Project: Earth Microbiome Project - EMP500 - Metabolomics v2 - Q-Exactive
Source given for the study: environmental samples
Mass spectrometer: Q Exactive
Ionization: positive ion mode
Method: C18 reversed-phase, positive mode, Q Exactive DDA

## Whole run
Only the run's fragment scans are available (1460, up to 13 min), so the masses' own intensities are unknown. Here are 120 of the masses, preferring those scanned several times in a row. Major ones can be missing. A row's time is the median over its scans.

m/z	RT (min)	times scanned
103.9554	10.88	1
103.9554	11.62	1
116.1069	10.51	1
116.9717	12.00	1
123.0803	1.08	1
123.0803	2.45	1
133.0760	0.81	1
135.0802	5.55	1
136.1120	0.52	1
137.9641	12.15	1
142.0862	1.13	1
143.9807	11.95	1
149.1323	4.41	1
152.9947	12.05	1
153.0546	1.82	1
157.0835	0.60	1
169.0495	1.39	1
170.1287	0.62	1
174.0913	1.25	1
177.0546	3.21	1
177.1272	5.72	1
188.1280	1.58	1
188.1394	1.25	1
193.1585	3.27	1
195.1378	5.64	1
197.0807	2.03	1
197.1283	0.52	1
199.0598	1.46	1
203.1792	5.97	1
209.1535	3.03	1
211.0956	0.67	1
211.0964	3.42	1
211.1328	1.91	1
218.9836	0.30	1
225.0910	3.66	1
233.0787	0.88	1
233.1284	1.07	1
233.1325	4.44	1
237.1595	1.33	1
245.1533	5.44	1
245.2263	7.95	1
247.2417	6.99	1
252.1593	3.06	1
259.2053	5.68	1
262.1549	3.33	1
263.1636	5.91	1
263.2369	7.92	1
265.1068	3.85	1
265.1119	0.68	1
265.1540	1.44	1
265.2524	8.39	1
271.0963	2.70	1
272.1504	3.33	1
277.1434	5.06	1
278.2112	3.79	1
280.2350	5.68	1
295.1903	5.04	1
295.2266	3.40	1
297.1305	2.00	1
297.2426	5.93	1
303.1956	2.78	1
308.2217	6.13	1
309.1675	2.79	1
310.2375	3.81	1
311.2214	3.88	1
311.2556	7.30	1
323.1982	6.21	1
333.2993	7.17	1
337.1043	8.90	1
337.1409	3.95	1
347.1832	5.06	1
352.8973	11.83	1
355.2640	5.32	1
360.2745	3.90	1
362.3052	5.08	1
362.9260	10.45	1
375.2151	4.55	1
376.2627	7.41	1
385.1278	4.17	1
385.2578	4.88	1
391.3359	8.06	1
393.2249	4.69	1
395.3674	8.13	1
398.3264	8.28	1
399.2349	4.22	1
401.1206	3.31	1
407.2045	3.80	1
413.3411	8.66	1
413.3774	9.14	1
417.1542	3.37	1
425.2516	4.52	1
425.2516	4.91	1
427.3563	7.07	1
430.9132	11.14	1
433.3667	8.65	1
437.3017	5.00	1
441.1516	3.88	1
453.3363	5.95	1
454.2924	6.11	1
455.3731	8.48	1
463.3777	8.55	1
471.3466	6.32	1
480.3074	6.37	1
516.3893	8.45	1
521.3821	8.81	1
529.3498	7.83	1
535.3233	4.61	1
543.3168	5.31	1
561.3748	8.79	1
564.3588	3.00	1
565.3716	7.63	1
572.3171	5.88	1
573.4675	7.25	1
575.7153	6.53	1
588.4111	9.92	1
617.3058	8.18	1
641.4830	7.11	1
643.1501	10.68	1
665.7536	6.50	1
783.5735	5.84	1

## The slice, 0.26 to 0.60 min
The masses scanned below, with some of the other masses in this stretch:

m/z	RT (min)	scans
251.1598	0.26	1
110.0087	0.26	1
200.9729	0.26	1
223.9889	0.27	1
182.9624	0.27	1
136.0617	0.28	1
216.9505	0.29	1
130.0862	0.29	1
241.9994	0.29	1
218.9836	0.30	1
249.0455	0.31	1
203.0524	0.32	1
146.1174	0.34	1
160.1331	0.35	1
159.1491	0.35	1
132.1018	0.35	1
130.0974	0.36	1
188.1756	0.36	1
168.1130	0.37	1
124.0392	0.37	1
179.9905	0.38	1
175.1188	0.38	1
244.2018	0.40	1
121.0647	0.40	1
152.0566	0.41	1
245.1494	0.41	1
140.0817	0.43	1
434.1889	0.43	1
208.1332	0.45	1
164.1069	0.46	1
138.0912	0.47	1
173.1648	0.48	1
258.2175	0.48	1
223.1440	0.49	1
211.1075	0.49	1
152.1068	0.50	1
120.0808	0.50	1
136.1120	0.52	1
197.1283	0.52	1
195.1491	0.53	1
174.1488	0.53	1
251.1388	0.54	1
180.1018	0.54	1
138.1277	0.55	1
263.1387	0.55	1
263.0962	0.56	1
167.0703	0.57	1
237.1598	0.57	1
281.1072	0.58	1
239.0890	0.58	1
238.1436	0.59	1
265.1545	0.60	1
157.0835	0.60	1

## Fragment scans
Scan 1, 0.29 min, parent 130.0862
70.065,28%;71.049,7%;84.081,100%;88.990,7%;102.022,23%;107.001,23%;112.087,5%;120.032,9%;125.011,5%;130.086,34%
Ion C6H12NO2+, likely [M+H]+ of C6H11NO2; structure open.
Peaks: m/z 70.065 C4H8N+ loss of C2H4O2 | m/z 71.049 C4H7O+ loss of C2H5NO | m/z 84.081 C5H10N+ loss of CH2O2 | m/z 130.086 precursor
Candidates for C6H11NO2 [M+H]+, with the chance of each: Pipecolic acid, O=C(O)C1CCCCN1, p=12% | cycloleucine, NC1(C(=O)O)CCCC1, p=5% | 2-iminohexanoic acid, CCCCC(=N)C(=O)O, p=3% | something else, p=80%

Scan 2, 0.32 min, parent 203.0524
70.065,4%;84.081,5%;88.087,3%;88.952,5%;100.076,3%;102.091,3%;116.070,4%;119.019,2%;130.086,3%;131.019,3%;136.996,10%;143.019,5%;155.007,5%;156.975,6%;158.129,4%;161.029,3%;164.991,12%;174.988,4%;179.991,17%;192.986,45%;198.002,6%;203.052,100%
No annotation.

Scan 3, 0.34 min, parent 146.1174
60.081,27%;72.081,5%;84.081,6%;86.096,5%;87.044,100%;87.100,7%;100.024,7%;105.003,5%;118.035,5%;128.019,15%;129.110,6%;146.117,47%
Ion formula C7H16NO2+; adduct and structure open.
Peaks: m/z 60.081 C3H10N+ loss of C4H6O2 | m/z 72.081 C4H10N+ loss of C3H6O2 | m/z 84.081 C5H10N+ loss of C2H6O2 | m/z 86.096 C5H12N+ loss of C2H4O2 | m/z 87.044 C4H7O2+ loss of C3H9N | m/z 146.117 precursor
Candidates for C7H16NO2 [M]+, with the chance of each: Acetylcholine, CC(=O)OCC[N+](C)(C)C, p=35% | 1-acetyloxyethyl(trimethyl)azanium, CC(=O)OC(C)[N+](C)(C)C, p=3% | 2-formyloxypropyl(trimethyl)azanium, CC(C[N+](C)(C)C)OC=O, p=3% | Deoxycarnitine, C[N+](C)(C)CCCC(=O)O, p=3% | something else, p=56%

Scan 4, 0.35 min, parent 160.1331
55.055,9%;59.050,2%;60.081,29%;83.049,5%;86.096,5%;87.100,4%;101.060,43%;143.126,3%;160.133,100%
Ion formula C8H18NO2+; adduct and structure open.
Peaks: m/z 55.055 C4H7+ | m/z 59.050 C3H7O+ | m/z 60.081 C3H10N+ | m/z 83.049 C5H7O+ | m/z 86.096 C5H12N+ loss of C3H6O2 | m/z 101.060 C5H9O2+ loss of C3H9N | m/z 160.133 precursor

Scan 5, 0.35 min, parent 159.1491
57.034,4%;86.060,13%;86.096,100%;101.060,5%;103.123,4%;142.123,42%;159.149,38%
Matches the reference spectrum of C3:0 Cadaverine. Formula C8H18N2O, ion [M+H]+, structure CCC(=O)NCCCCCN.
Peaks: m/z 57.034 C3H5O+ | m/z 86.060 C4H8NO+ (piece *CNC(=O)CC) | m/z 86.096 C5H12N+ (piece *CCCCCN) | m/z 103.123 C5H15N2+ (piece *NCCCCCN) | m/z 142.123 C8H16NO+ loss of NH3 | m/z 159.149 precursor

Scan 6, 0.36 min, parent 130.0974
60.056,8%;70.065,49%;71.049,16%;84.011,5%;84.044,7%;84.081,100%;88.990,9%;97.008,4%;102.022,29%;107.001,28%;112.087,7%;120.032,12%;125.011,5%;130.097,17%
Ion formula C5H12N3O+; adduct and structure open. May be an in-source fragment.

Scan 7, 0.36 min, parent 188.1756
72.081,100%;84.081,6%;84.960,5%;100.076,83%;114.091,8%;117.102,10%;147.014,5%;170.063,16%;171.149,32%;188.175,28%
Neutral formula C9H21N3O ([M+H]+); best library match N1-Acetylspermidine, SMILES CC(=O)NCCCNCCCCN.
Peaks: m/z 72.081 C4H10N+ (piece *CCCCN) | m/z 84.081 C5H10N+ | m/z 100.076 C5H10NO+ (piece *CCCNC(C)=O) | m/z 114.091 C6H12NO+ loss of C3H10N2 | m/z 117.102 C5H13N2O+ (piece *NCCCNC(C)=O) | m/z 171.149 C9H19N2O+ loss of NH3 | m/z 188.175 precursor

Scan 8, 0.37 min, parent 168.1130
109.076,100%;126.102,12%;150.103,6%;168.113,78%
Ion C8H14N3O+, likely [M+H]+ of C8H13N3O; structure open.
Peaks: m/z 109.076 C6H9N2+ loss of C2H5NO | m/z 126.102 C6H12N3+ loss of C2H2O | m/z 150.103 C8H12N3+ loss of H2O | m/z 168.113 precursor
Candidates for C8H13N3O [M+H]+, with the chance of each: CC(=O)N(C)CCc1c[nH]cn1 (in silico), p=21% | something else, p=79%

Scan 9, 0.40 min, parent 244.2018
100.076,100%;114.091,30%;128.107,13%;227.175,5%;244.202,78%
Ion C12H26N3O2+, likely [M+H]+ of C12H25N3O2; structure open.
Peaks: m/z 100.076 C5H10NO+ | m/z 114.091 C6H12NO+ | m/z 128.107 C7H14NO+ | m/z 227.175 C12H23N2O2+ loss of NH3 | m/z 244.202 precursor
Candidates for C12H25N3O2 [M+H]+, with the chance of each: CCC(=O)NCCCCNCCCNC(C)=O (in silico), p=11% | CCC(=O)NCCCNCCCCNC(C)=O (in silico), p=5% | something else, p=84%

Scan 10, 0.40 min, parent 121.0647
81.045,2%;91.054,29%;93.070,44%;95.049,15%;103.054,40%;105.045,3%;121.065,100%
Ion formula C8H9O+; adduct and structure open.
Peaks: m/z 91.054 C7H7+ loss of CH2O | m/z 93.070 C7H9+ loss of CO | m/z 95.049 C6H7O+ loss of C2H2 | m/z 103.054 C8H7+ loss of H2O | m/z 121.065 precursor

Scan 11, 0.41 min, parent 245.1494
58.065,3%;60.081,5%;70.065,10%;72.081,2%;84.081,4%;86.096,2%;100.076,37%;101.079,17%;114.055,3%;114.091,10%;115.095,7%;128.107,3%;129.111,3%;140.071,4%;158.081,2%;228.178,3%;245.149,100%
Ion formula C11H21N2O4+; adduct and structure open.
Peaks: m/z 58.065 C3H8N+ | m/z 60.081 C3H10N+ | m/z 70.065 C4H8N+ | m/z 72.081 C4H10N+ | m/z 84.081 C5H10N+ | m/z 86.096 C5H12N+ | m/z 100.076 C5H10NO+ | m/z 114.055 C5H8NO2+ | m/z 114.091 C6H12NO+ | m/z 128.107 C7H14NO+ | m/z 140.071 C7H10NO2+ | m/z 158.081 C7H12NO3+ loss of C4H9NO | m/z 245.149 precursor

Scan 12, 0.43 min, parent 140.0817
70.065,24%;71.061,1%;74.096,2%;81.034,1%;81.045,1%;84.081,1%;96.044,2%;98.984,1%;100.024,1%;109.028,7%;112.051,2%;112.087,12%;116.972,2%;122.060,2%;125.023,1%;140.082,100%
Ion C6H10N3O+, likely [M+H]+ of C6H9N3O; structure open.
Peaks: m/z 70.065 C4H8N+ loss of C2H2N2O | m/z 71.061 C3H7N2+ loss of C3H3NO | m/z 81.034 C5H5O+ loss of CH5N3 | m/z 81.045 C4H5N2+ loss of C2H5NO | m/z 84.081 C5H10N+ loss of CN2O | m/z 96.044 C5H6NO+ loss of CH4N2 | m/z 112.051 C4H6N3O+ loss of C2H4 | m/z 112.087 C5H10N3+ loss of CO | m/z 140.082 precursor

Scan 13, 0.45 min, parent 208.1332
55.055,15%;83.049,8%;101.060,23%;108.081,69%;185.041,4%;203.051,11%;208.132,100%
Ion formula C12H18NO2+; adduct and structure open.
Peaks: m/z 55.055 C4H7+ | m/z 83.049 C5H7O+ | m/z 101.060 C5H9O2+ | m/z 108.081 C7H10N+ | m/z 208.132 precursor

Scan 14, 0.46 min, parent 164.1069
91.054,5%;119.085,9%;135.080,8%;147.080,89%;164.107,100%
Ion formula C10H14NO+; adduct and structure open. Class: Tetrahydroisoquinolines.
Peaks: m/z 91.054 C7H7+ loss of C3H7NO | m/z 119.085 C9H11+ loss of CH3NO | m/z 135.080 C9H11O+ loss of CH3N | m/z 147.080 C10H11O+ loss of NH3 | m/z 164.107 precursor

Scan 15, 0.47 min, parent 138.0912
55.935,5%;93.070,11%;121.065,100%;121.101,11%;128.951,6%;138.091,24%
Ion formula C8H12NO+; adduct and structure open. Class: Benzene and substituted derivatives.
Peaks: m/z 93.070 C7H9+ loss of CH3NO | m/z 121.065 C8H9O+ loss of NH3 | m/z 138.091 precursor

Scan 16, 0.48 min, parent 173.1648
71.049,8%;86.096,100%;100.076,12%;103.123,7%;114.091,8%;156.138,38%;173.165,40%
Ion C9H21N2O+, likely [M+H]+ of C9H20N2O; structure open.
Peaks: m/z 71.049 C4H7O+ | m/z 86.096 C5H12N+ loss of C4H9NO | m/z 100.076 C5H10NO+ loss of C4H11N | m/z 103.123 C5H15N2+ loss of C4H6O | m/z 114.091 C6H12NO+ loss of C3H9N | m/z 156.138 C9H18NO+ loss of NH3 | m/z 173.165 precursor
Candidates for C9H20N2O [M+H]+, with the chance of each: N-(5-aminopentyl)butanamide, CCCC(=O)NCCCCCN (in silico), p=11% | N-(5-aminopentyl)-2-methylpropanamide, CC(C)C(=O)NCCCCCN, p=5% | something else, p=84%

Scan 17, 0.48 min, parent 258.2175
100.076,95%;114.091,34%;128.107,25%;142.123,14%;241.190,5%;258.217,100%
Ion C13H28N3O2+, likely [M+H]+ of C13H27N3O2; structure open.
Peaks: m/z 100.076 C5H10NO+ | m/z 114.091 C6H12NO+ | m/z 128.107 C7H14NO+ | m/z 142.123 C8H16NO+ | m/z 241.190 C13H25N2O2+ loss of NH3 | m/z 258.217 precursor
Candidates for C13H27N3O2 [M+H]+, with the chance of each: CCCC(=O)NCCCCNCCCNC(C)=O (in silico), p=12% | CCCC(=O)NCCCNCCCCNC(C)=O (in silico), p=7% | something else, p=81%

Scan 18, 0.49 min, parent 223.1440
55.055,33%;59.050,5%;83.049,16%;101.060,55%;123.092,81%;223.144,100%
Best ion formula, uncertain: C12H19N2O2+.
Peaks: m/z 55.055 C4H7+ | m/z 59.050 C3H7O+ | m/z 83.049 C5H7O+ | m/z 101.060 C5H9O2+ | m/z 123.092 C7H11N2+ | m/z 223.144 precursor

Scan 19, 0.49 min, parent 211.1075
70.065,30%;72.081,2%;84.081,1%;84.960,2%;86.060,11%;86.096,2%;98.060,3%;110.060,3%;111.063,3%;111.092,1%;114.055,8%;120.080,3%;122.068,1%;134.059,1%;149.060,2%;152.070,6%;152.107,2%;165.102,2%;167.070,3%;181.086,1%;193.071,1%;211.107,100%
Ion C10H15N2O3+, likely [M+H]+ of C10H14N2O3; structure open.
Peaks: m/z 70.065 C4H8N+ | m/z 72.081 C4H10N+ | m/z 84.081 C5H10N+ | m/z 86.060 C4H8NO+ | m/z 86.096 C5H12N+ | m/z 98.060 C5H8NO+ | m/z 110.060 C6H8NO+ | m/z 111.092 C6H11N2+ | m/z 114.055 C5H8NO2+ loss of C5H7NO | m/z 120.080 C8H10N+ loss of C2H5NO3 | m/z 134.059 C8H8NO+ loss of C2H7NO2 | m/z 149.060 C9H9O2+ loss of CH6N2O | m/z 152.070 C8H10NO2+ loss of C2H5NO | m/z 152.107 C9H14NO+ loss of CHNO2 | m/z 165.102 C9H13N2O+ loss of CH2O2 | m/z 167.070 C9H11O3+ loss of CH4N2 | m/z 211.107 precursor
Candidates for C10H14N2O3 [M+H]+, with the chance of each: Cyclic-Pro-hyp, O=C1C2CC(O)CN2C(=O)C2CCCN12, p=45% | something else, p=55%

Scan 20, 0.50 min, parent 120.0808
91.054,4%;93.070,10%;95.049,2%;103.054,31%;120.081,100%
Ion formula C8H10N+; adduct and structure open.
Peaks: m/z 91.054 C7H7+ loss of CH3N | m/z 93.070 C7H9+ loss of HCN | m/z 103.054 C8H7+ loss of NH3 | m/z 120.081 precursor

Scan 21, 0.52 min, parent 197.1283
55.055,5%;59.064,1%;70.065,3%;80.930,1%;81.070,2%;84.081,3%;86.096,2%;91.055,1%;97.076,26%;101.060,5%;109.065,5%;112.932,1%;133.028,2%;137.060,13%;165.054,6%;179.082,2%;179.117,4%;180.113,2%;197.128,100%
Ion formula C10H17N2O2+; adduct and structure open.
Peaks: m/z 55.055 C4H7+ | m/z 70.065 C4H8N+ | m/z 81.070 C6H9+ | m/z 84.081 C5H10N+ | m/z 86.096 C5H12N+ | m/z 91.055 C7H7+ | m/z 97.076 C5H9N2+ | m/z 101.060 C5H9O2+ loss of C5H8N2 | m/z 109.065 C7H9O+ loss of C3H8N2O | m/z 137.060 C8H9O2+ loss of C2H8N2 | m/z 179.117 C10H15N2O+ loss of H2O | m/z 197.128 precursor

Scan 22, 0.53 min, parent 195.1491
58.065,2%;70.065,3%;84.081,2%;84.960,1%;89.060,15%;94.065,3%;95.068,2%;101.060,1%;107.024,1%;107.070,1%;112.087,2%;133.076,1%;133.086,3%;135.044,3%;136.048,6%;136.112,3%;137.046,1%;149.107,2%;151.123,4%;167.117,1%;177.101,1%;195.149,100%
Best ion formula, uncertain: C11H19N2O+. This scan alone may not settle the call.

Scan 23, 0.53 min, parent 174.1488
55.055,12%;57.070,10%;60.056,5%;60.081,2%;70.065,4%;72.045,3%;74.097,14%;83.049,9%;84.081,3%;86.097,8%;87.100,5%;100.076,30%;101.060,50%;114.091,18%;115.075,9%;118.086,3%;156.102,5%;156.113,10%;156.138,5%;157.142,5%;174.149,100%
Ion C9H20NO2+, likely [M+H]+ of C9H19NO2; structure open.
Peaks: m/z 55.055 C4H7+ | m/z 57.070 C4H9+ | m/z 60.081 C3H10N+ | m/z 70.065 C4H8N+ | m/z 72.045 C3H6NO+ | m/z 74.097 C4H12N+ | m/z 83.049 C5H7O+ | m/z 84.081 C5H10N+ loss of C4H10O2 | m/z 86.097 C5H12N+ loss of C4H8O2 | m/z 100.076 C5H10NO+ loss of C4H10O | m/z 101.060 C5H9O2+ loss of C4H11N | m/z 114.091 C6H12NO+ loss of C3H8O | m/z 115.075 C6H11O2+ loss of C3H9N | m/z 118.086 C5H12NO2+ loss of C4H8 | m/z 156.138 C9H18NO+ loss of H2O | m/z 174.149 precursor

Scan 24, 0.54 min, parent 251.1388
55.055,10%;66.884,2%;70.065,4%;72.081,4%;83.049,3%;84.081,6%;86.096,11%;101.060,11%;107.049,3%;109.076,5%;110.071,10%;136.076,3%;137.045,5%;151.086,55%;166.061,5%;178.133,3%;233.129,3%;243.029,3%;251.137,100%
[M+H]+ of C13H18N2O3; best candidate, uncertain: N-(4-acetamidophenyl)-5-hydroxypentanamide, CC(=O)Nc1ccc(NC(=O)CCCCO)cc1.
Peaks: m/z 55.055 C4H7+ | m/z 70.065 C4H8N+ | m/z 72.081 C4H10N+ | m/z 83.049 C5H7O+ | m/z 84.081 C5H10N+ | m/z 86.096 C5H12N+ | m/z 101.060 C5H9O2+ | m/z 107.049 C7H7O+ | m/z 109.076 C6H9N2+ | m/z 136.076 C8H10NO+ | m/z 151.086 C8H11N2O+ | m/z 233.129 C13H17N2O2+ loss of H2O | m/z 251.137 precursor
Candidates for C13H18N2O3 [M+H]+, with the chance of each: N-(4-acetamidophenyl)-5-hydroxypentanamide, CC(=O)Nc1ccc(NC(=O)CCCCO)cc1, p=63% | N-(3-acetamidophenyl)-5-hydroxypentanamide, CC(=O)Nc1cccc(NC(=O)CCCCO)c1, p=4% | 4-(4-acetamidoanilino)pentanoic acid, CC(=O)Nc1ccc(NC(C)CCC(=O)O)cc1, p=4% | Bohemamine D, CC(C)=CC(=O)NC1=CC(=O)C2(O)CCC(C)N12, p=3% | something else, p=26%

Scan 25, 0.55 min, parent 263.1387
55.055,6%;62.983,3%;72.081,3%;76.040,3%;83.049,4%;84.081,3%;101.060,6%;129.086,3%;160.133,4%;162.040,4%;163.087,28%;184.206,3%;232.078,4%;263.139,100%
Ion C14H19N2O3+, likely [M+H]+ of C14H18N2O3; structure open.
Peaks: m/z 55.055 C4H7+ | m/z 72.081 C4H10N+ | m/z 76.040 C2H6NO2+ | m/z 83.049 C5H7O+ | m/z 84.081 C5H10N+ | m/z 101.060 C5H9O2+ | m/z 163.087 C9H11N2O+ | m/z 263.139 precursor

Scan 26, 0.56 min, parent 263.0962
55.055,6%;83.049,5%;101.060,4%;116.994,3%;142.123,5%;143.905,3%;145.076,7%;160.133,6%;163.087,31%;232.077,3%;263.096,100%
Best ion formula, uncertain: C12H15N4OS+. Another ion of the same compound would help confirm this.
Peaks: m/z 55.055 C4H7+ | m/z 83.049 C5H7O+ | m/z 145.076 C9H9N2+ | m/z 163.087 C9H11N2O+ | m/z 232.077 C11H12N4S+• | m/z 263.096 precursor

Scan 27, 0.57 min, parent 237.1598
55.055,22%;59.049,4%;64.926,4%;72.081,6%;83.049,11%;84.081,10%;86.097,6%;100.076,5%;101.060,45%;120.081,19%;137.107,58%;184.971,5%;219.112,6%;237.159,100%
Ion formula C13H21N2O2+; adduct and structure open.
Peaks: m/z 55.055 C4H7+ | m/z 59.049 C3H7O+ | m/z 72.081 C4H10N+ | m/z 83.049 C5H7O+ | m/z 84.081 C5H10N+ | m/z 86.097 C5H12N+ | m/z 100.076 C5H10NO+ | m/z 101.060 C5H9O2+ | m/z 120.081 C8H10N+ | m/z 137.107 C8H13N2+ | m/z 237.159 precursor

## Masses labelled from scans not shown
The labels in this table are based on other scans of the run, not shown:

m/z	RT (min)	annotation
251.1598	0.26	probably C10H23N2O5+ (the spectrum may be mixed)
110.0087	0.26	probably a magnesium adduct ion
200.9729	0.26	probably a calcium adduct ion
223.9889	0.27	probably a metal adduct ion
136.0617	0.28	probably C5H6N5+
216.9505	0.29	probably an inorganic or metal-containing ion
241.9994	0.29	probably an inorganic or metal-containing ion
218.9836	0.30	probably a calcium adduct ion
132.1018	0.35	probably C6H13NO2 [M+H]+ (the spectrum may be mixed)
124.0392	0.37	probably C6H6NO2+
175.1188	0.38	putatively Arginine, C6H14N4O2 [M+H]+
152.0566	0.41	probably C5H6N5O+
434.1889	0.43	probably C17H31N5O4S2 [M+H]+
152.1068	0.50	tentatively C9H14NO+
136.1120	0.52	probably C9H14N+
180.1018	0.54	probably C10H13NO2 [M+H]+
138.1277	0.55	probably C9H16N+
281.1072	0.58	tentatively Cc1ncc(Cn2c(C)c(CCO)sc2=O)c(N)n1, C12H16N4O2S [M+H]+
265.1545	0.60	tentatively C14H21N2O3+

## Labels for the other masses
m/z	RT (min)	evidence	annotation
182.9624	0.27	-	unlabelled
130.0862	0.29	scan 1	probably C6H11NO2 [M+H]+
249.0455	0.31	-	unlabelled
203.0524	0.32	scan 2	unlabelled
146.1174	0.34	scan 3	C7H16NO2+
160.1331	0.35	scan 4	C8H18NO2+
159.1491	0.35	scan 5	putatively C3:0 Cadaverine, C8H18N2O [M+H]+
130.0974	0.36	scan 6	probably C5H12N3O+
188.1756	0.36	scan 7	putatively N1-Acetylspermidine, C9H21N3O [M+H]+
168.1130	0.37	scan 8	probably C8H13N3O [M+H]+
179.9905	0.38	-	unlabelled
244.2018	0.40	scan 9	probably C12H25N3O2 [M+H]+
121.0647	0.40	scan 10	C8H9O+
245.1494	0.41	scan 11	C11H21N2O4+
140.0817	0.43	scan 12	probably C6H9N3O [M+H]+
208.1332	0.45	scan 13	C12H18NO2+
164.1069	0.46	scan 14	C10H14NO+
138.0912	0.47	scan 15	C8H12NO+
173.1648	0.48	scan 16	probably C9H20N2O [M+H]+
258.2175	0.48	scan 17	probably C13H27N3O2 [M+H]+
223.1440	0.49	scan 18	tentatively C12H19N2O2+
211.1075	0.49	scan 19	probably C10H14N2O3 [M+H]+
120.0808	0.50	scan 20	C8H10N+
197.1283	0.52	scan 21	C10H17N2O2+
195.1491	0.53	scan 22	tentatively C11H19N2O+
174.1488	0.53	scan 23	probably C9H19NO2 [M+H]+
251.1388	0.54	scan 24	tentatively N-(4-acetamidophenyl)-5-hydroxypentanamide, C13H18N2O3 [M+H]+
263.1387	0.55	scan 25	probably C14H18N2O3 [M+H]+
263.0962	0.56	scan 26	tentatively C12H15N4OS+
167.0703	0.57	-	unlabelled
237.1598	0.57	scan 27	C13H21N2O2+
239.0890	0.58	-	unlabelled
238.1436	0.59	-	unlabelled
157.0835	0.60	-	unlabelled